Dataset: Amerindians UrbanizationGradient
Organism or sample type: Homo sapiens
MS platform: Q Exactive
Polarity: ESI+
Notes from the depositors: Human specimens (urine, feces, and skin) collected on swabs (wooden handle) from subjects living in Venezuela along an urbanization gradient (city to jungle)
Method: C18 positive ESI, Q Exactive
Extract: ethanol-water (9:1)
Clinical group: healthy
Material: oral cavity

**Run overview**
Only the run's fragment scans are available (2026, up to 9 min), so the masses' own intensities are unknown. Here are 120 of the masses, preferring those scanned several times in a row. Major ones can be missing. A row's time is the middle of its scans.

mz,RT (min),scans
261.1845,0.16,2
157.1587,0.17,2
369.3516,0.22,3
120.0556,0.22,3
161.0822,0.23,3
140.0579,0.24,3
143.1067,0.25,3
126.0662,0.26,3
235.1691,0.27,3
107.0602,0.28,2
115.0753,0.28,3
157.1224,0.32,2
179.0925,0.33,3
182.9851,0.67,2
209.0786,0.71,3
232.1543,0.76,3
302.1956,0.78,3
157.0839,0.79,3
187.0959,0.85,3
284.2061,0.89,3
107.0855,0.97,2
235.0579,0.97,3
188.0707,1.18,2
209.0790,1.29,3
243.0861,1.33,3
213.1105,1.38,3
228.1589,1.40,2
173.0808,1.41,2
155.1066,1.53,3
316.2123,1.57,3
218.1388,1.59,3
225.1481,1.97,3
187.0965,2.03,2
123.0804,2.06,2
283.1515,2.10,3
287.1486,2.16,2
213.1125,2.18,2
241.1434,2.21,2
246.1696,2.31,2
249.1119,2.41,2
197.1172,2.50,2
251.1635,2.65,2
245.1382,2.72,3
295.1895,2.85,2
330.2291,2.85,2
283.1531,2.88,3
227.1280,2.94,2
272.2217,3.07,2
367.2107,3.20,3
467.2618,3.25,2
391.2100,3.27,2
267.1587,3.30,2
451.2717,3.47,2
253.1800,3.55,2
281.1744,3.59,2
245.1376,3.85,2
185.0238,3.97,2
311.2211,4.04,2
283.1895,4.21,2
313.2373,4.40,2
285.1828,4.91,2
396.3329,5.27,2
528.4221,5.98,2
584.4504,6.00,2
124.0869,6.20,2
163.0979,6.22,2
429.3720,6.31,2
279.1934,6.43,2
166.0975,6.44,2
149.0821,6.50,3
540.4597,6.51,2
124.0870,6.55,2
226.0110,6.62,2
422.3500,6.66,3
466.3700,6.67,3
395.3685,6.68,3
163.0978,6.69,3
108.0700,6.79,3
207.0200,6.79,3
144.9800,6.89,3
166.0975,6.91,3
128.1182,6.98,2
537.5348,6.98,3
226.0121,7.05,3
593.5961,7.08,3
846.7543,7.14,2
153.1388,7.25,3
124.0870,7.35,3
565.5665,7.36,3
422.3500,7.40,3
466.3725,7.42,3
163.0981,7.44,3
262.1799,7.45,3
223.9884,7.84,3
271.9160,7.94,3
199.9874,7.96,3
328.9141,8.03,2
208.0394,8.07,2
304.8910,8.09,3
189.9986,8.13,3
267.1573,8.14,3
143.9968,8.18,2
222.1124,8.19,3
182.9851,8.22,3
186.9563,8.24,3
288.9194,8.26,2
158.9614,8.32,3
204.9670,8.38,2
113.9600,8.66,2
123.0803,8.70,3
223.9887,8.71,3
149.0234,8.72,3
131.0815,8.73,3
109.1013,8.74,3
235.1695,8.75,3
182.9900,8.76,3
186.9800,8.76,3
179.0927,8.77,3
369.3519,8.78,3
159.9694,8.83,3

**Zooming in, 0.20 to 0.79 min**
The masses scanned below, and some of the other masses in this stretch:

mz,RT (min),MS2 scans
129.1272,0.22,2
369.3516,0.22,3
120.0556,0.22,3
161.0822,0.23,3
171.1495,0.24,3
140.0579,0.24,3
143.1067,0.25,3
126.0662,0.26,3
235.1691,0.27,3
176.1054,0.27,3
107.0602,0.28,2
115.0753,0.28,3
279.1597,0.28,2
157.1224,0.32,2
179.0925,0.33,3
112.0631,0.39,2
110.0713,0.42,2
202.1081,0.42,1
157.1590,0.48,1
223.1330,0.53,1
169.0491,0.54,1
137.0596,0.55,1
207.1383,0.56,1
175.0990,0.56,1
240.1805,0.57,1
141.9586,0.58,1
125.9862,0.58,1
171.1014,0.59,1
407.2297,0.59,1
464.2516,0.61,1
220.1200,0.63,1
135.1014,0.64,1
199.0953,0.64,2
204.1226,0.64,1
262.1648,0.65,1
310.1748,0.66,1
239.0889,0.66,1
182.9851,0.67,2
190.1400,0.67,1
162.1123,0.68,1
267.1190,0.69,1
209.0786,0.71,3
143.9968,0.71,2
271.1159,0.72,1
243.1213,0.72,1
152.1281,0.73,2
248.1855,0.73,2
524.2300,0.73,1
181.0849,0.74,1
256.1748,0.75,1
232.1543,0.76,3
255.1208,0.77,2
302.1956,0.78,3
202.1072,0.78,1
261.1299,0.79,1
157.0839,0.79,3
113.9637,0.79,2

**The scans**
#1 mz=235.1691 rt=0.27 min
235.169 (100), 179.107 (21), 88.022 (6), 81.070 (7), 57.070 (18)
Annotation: [M+H]+ of C15H22O2; a weak lead is 3,5-Ditert-butyl-4-hydroxybenzaldehyde, CC(C)(C)c1cc(C=O)cc(C(C)(C)C)c1O or something close to it. Estimated probability 0.52.
Fragment ions:
235.169 = C15H23O2+ (precursor)
179.107 = C11H15O2+ loss of C4H8
81.070 = C6H9+ loss of C9H14O2
57.070 = C4H9+ loss of C11H14O2
Chance of each structure for C15H22O2 [M+H]+:
0.41 3,5-Ditert-butyl-4-hydroxybenzaldehyde, CC(C)(C)c1cc(C=O)cc(C(C)(C)C)c1O
0.08 3,5-Di-tert-butylsalicylaldehyde, CC(C)(C)c1cc(C=O)c(O)c(C(C)(C)C)c1
0.51 none of these

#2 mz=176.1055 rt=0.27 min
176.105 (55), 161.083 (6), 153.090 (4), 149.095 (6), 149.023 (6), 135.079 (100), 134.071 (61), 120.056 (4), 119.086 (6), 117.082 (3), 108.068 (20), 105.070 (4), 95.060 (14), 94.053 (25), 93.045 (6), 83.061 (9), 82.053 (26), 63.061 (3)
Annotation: By mass alone: 134.071 C7H8N3+, 119.086 C9H11+.

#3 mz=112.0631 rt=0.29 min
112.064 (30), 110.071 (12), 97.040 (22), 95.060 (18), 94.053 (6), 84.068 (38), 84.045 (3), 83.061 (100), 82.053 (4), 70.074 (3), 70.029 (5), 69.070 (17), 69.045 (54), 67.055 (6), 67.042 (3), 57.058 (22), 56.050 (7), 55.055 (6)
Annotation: Mass differences fit CO to 84.068. By mass alone: 97.040 C4H5N2O+, 95.060 C5H7N2+, 83.061 C4H7N2+, 70.029 C3H4NO+, 69.045 C3H5N2+, 67.055 C5H7+, 56.050 C3H6N+, 55.055 C4H7+.

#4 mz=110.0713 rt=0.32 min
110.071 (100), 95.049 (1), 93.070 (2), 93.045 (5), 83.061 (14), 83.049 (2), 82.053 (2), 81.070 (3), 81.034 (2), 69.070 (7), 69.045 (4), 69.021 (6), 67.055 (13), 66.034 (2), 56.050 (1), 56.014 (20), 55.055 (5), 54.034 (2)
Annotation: Likely formula C5H7N3 ([M+H]+, ion C5H8N3+).

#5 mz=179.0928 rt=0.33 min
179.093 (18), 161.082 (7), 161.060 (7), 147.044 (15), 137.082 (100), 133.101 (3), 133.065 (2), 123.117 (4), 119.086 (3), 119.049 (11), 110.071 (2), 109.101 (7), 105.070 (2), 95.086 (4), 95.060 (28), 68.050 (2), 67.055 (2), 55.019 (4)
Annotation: Likely formula C8H10N4O ([M+H]+, ion C8H11N4O+). A better scan would help confirm this. Estimated probability 0.85.
Fragment ions:
179.093 = C8H11N4O+ (precursor)
161.082 = C8H9N4+ loss of H2O
137.082 = C6H9N4+ loss of C2H2O
95.060 = C5H7N2+ loss of C3H4N2O

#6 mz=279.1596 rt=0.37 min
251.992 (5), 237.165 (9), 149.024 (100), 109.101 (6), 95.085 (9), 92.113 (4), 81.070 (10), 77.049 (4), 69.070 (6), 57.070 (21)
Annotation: Likely formula C16H22O4 ([M+H]+, ion C16H23O4+). Estimated probability 0.97. Class: Benzene and substituted derivatives.
Fragment ions:
149.024 = C8H5O3+ loss of C8H18O
109.101 = C8H13+ loss of C8H10O4
95.085 = C7H11+ loss of C9H12O4
81.070 = C6H9+ loss of C10H14O4
69.070 = C5H9+
57.070 = C4H9+

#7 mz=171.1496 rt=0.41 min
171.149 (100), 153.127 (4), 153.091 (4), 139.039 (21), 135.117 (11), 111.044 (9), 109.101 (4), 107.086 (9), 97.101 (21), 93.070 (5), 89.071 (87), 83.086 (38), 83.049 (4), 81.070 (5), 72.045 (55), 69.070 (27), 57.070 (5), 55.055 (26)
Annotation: Tentatively 3-Cyclohexyl-1,1-dimethylurea, CN(C)C(=O)NC1CCCCC1 (C9H18N2O, [M+H]+). Estimated probability 0.59.
Fragment ions:
171.149 = C9H19N2O+ (precursor)
109.101 = C8H13+ loss of CH6N2O
107.086 = C8H11+
97.101 = C7H13+ loss of C2H6N2O
93.070 = C7H9+
89.071 = C3H9N2O+ loss of C6H10
83.086 = C6H11+ loss of C3H8N2O
83.049 = C5H7O+ loss of C4H12N2
81.070 = C6H9+ loss of C3H10N2O
72.045 = C3H6NO+ loss of C6H13N
69.070 = C5H9+ loss of C4H10N2O
57.070 = C4H9+ loss of C5H10N2O
55.055 = C4H7+ loss of C5H12N2O
Chance of each structure for C9H18N2O [M+H]+:
0.59 3-Cyclohexyl-1,1-dimethylurea, CN(C)C(=O)NC1CCCCC1
0.41 none of these

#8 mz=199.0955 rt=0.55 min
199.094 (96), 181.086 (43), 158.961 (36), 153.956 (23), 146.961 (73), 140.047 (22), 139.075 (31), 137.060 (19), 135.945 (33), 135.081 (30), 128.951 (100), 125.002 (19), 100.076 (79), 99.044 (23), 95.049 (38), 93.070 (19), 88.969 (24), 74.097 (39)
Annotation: Mass differences fit H2O to 181.086, C2H4O2 to 139.075, CH2O2 + H2O to 135.081. By mass alone: 135.081 C9H11O+, 93.070 C7H9+.

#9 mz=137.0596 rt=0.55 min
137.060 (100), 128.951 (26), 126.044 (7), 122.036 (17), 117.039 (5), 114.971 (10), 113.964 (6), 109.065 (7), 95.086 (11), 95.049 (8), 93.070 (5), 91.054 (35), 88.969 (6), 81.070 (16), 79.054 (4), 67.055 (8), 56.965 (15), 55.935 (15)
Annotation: Likely formula C8H8O2 ([M+H]+, ion C8H9O2+).

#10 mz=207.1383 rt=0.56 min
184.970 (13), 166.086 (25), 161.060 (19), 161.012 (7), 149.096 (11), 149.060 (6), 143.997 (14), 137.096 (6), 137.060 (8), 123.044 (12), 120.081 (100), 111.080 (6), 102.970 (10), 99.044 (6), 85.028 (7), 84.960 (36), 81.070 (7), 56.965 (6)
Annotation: By mass alone: 149.096 C10H13O+, 85.028 C4H5O2+, 81.070 C6H9+.

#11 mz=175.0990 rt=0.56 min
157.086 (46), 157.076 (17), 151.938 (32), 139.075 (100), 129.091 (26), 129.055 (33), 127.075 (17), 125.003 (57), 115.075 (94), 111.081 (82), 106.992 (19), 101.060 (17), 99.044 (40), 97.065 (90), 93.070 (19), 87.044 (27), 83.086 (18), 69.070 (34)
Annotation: By mass alone: 83.086 C6H11+, 69.070 C5H9+.

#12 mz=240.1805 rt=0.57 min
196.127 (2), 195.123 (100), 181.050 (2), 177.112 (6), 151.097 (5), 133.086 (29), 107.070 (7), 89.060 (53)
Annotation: Likely 3,6,9,12-Tetraoxatetradecan-1-ol, CCOCCOCCOCCOCCO (C10H22O5, [M+NH4]+). Estimated probability 0.73. Class: Organooxygen compounds.
Fragment ions:
195.123 = C8H19O5+ loss of C2H7N
177.112 = C8H17O4+
151.097 = C6H15O4+ loss of C4H11NO
107.070 = C4H11O3+ loss of C6H15NO2
89.060 = C4H9O2+
Chance of each structure for C10H22O5 [M+NH4]+:
0.73 3,6,9,12-Tetraoxatetradecan-1-ol, CCOCCOCCOCCOCCO
0.27 none of these

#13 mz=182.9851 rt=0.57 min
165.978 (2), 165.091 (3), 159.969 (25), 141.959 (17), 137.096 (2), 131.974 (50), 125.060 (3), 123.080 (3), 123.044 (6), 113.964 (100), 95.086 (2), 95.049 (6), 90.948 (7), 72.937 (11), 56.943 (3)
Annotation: Likely inorganic or metal-containing ion. Estimated probability 0.80.

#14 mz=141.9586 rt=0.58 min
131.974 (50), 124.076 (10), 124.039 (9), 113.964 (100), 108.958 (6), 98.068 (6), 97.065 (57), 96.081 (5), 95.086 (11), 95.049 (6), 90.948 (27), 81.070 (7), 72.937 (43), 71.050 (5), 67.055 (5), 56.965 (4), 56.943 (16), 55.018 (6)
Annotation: Reads as iron adduct ion (FeC3H4NO2+). Estimated probability 0.97.

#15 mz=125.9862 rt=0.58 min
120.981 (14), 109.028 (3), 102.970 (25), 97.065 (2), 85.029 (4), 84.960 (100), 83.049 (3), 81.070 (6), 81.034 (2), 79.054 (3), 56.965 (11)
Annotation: Reads as calcium adduct ion (CaC3H4NO2+). Estimated probability 0.65.

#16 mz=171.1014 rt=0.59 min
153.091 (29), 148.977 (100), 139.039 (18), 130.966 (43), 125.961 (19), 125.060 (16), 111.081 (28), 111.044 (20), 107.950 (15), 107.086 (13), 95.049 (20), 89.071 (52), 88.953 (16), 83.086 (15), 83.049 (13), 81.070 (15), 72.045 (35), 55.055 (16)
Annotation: Ion formula C9H15O3+; adduct and structure open. A better scan would help confirm this.

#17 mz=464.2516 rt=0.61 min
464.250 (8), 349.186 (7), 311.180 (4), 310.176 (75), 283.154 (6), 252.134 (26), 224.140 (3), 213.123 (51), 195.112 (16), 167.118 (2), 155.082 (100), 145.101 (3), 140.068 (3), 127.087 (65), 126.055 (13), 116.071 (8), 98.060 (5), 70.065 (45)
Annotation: [M+H]+ of C22H33N5O6; probably NCC(=O)N1CCCC1C(=O)N1CCCC1C(=O)N1CCCC1C(=O)N1CCCC1C(=O)O or a near isomer. Estimated probability 0.75. Class: Polypeptides.
Fragment ions:
464.250 = C22H34N5O6+ (precursor)
349.186 = C17H25N4O4+ loss of C5H9NO2
310.176 = C15H24N3O4+ loss of C7H10N2O2
283.154 = C15H23O5+ loss of C7H11N5O
252.134 = C12H18N3O3+
213.123 = C10H17N2O3+
195.112 = C10H15N2O2+
155.082 = C7H11N2O2+
127.087 = C6H11N2O+
126.055 = C6H8NO2+
116.071 = C5H10NO2+
98.060 = C5H8NO+
70.065 = C4H8N+

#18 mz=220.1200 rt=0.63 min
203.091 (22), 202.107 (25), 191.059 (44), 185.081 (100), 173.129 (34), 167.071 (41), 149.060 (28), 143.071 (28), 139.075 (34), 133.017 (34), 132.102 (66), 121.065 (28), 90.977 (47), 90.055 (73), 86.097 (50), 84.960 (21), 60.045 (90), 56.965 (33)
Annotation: By mass alone: 143.071 C7H11O3+, 90.055 C3H8NO2+, 86.097 C5H12N+, 60.045 C2H6NO+.

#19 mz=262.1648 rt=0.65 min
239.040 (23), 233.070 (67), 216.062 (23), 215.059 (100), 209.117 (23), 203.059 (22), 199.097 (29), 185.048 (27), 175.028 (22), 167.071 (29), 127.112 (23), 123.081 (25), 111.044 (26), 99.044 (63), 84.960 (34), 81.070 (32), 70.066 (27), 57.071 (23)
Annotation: Best ion formula, uncertain: C12H24NO5+.

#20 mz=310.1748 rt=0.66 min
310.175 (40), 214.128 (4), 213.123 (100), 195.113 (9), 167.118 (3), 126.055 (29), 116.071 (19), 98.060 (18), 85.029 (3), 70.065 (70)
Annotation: [M+H]+ of C15H23N3O4; probably Pro-Pro-Pro, O=C(O)C1CCCN1C(=O)C1CCCN1C(=O)C1CCCN1 or a near isomer. Estimated probability 0.79. Class: Polypeptides.
Fragment ions:
310.175 = C15H24N3O4+ (precursor)
213.123 = C10H17N2O3+ loss of C5H7NO
195.113 = C10H15N2O2+ loss of C5H9NO2
126.055 = C6H8NO2+ loss of C9H16N2O2
116.071 = C5H10NO2+ loss of C10H14N2O2
98.060 = C5H8NO+
70.065 = C4H8N+

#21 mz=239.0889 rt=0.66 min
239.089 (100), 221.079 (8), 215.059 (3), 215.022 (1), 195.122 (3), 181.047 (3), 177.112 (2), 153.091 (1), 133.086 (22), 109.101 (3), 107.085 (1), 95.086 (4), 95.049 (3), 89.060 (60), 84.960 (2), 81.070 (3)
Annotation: Likely formula C10H16O5 ([M+Na]+, ion C10H16NaO5+). A better scan would help confirm this. Estimated probability 0.87.
Fragment ions:
239.089 = C10H16NaO5+ (precursor)
221.079 = C10H14NaO4+ loss of H2O
181.047 = C7H10NaO4+ loss of C3H6O
109.101 = C8H13+ loss of C2H3NaO5
95.086 = C7H11+ loss of C3H5NaO5
95.049 = C6H7O+ loss of C4H9NaO4
89.060 = C4H9O2+ loss of C6H7NaO3
81.070 = C6H9+ loss of C4H7NaO5

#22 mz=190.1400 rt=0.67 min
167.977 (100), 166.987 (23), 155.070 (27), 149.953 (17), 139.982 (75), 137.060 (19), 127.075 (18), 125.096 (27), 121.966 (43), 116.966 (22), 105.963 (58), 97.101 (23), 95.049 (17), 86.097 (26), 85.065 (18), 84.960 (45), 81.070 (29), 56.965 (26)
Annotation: No annotation.

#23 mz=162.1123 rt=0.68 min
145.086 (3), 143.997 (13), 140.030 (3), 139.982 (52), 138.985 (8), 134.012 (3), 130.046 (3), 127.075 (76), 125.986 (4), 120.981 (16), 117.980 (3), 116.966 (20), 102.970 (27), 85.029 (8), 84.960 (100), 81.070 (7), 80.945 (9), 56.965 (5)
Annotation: Likely formula C7H12O3 ([M+NH4]+, ion C7H16NO3+). Much of the strong signal is not assigned to this ion.

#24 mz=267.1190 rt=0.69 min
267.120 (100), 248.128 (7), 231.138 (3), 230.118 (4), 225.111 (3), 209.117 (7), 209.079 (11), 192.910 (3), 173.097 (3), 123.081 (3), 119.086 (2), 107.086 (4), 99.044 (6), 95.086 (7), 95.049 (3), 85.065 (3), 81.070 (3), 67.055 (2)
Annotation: Best ion formula, uncertain: C12H20NaO5+. Estimated probability 0.59.
Fragment ions:
267.120 = C12H20NaO5+ (precursor)
225.111 = C10H18NaO4+ loss of C2H2O
209.117 = C12H17O3+
209.079 = C9H14NaO4+ loss of C3H6O
173.097 = C12H13O+
119.086 = C9H11+
107.086 = C8H11+ loss of C4H9NaO5
99.044 = C5H7O2+ loss of C7H13NaO3
95.086 = C7H11+ loss of C5H9NaO5
95.049 = C6H7O+ loss of C6H13NaO4
85.065 = C5H9O+ loss of C7H11NaO4
81.070 = C6H9+ loss of C6H11NaO5
67.055 = C5H7+

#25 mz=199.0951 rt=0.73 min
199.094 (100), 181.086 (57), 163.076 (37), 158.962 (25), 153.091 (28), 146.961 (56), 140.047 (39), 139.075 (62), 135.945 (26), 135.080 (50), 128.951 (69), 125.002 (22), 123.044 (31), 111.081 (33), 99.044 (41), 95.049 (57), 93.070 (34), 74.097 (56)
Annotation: Mass differences fit C2H4O2 to 139.075. By mass alone: 93.070 C7H9+.

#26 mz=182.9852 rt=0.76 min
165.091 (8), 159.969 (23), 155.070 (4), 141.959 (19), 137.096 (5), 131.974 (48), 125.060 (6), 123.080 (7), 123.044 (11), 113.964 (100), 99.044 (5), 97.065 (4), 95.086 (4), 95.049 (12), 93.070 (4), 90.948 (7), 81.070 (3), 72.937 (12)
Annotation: Reads as iron adduct ion (FeC5H7N2O2+). A better scan would help confirm this. Estimated probability 0.92.

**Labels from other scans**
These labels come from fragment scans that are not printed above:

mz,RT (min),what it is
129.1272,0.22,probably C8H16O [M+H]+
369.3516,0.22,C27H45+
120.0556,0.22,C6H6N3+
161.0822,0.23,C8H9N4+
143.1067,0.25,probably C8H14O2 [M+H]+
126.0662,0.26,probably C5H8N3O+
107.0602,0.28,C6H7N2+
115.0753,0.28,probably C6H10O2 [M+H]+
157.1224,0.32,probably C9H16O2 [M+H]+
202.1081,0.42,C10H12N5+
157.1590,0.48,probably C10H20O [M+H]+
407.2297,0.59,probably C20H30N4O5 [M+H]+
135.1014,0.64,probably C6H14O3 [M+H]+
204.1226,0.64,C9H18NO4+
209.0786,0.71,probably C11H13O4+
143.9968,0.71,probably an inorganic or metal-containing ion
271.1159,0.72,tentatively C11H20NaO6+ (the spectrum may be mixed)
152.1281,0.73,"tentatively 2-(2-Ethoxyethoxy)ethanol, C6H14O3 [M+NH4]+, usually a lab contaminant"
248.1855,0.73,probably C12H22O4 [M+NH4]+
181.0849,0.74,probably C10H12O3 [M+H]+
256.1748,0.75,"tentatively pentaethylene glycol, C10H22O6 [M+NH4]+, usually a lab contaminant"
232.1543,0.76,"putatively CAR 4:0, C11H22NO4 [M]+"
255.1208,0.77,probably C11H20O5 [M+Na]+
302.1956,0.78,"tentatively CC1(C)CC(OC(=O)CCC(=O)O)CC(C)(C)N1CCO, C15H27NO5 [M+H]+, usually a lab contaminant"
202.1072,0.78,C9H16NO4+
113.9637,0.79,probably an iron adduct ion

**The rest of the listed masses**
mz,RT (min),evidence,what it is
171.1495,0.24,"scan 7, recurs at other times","tentatively 3-Cyclohexyl-1,1-dimethylurea, C9H18N2O [M+H]+ (perhaps background, or a peak's tail)"
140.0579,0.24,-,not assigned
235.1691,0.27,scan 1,"tentatively 3,5-Ditert-butyl-4-hydroxybenzaldehyde or an isomer, C15H22O2 [M+H]+, usually a lab contaminant"
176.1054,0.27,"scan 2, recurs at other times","not assigned (perhaps background, or a peak's tail)"
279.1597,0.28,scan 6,probably C16H22O4 [M+H]+
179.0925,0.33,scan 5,probably C8H10N4O [M+H]+
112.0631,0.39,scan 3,not assigned
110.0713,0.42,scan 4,probably C5H7N3 [M+H]+
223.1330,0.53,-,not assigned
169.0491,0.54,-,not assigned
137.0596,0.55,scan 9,probably C8H8O2 [M+H]+
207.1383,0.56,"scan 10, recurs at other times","not assigned (perhaps background, or a peak's tail)"
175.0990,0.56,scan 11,not assigned
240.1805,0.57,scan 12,"likely 3,6,9,12-Tetraoxatetradecan-1-ol, C10H22O5 [M+NH4]+, usually a lab contaminant"
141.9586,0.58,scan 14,probably an iron adduct ion
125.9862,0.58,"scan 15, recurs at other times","probably a calcium adduct ion (perhaps background, or a peak's tail)"
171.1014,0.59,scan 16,probably C9H15O3+
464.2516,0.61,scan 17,"likely NCC(=O)N1CCCC1C(=O)N1CCCC1C(=O)N1CCCC1C(=O)N1CCCC1C(=O)O or an isomer, C22H33N5O6 [M+H]+"
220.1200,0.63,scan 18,not assigned
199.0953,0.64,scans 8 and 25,not assigned
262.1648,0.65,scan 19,tentatively C12H24NO5+
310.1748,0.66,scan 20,"likely Pro-Pro-Pro or an isomer, C15H23N3O4 [M+H]+"
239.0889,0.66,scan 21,probably C10H16O5 [M+Na]+
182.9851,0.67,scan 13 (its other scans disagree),probably an inorganic or metal-containing ion
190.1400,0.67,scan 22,not assigned
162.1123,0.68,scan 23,probably C7H12O3 [M+NH4]+ (the spectrum may be mixed)
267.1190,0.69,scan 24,tentatively C12H20NaO5+
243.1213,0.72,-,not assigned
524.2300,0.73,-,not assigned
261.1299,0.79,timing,"probably [M+Na]+ of the molecule that gives 256.1748 (tentatively pentaethylene glycol), usually a lab contaminant"
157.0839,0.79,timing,"probably [M+Na]+ of the molecule that gives 152.1281 (tentatively 2-(2-Ethoxyethoxy)ethanol), usually a lab contaminant"

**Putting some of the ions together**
- At 0.73 min, 2 masses probably come from one molecule, tentatively 2-(2-Ethoxyethoxy)ethanol (C6H14O3), usually a lab contaminant: 152.1281 [M+NH4]+ and 157.0839 [M+Na]+.
- At 0.75 min, 2 masses probably come from one molecule, tentatively pentaethylene glycol (C10H22O6), usually a lab contaminant: 256.1748 [M+NH4]+ and 261.1299 [M+Na]+.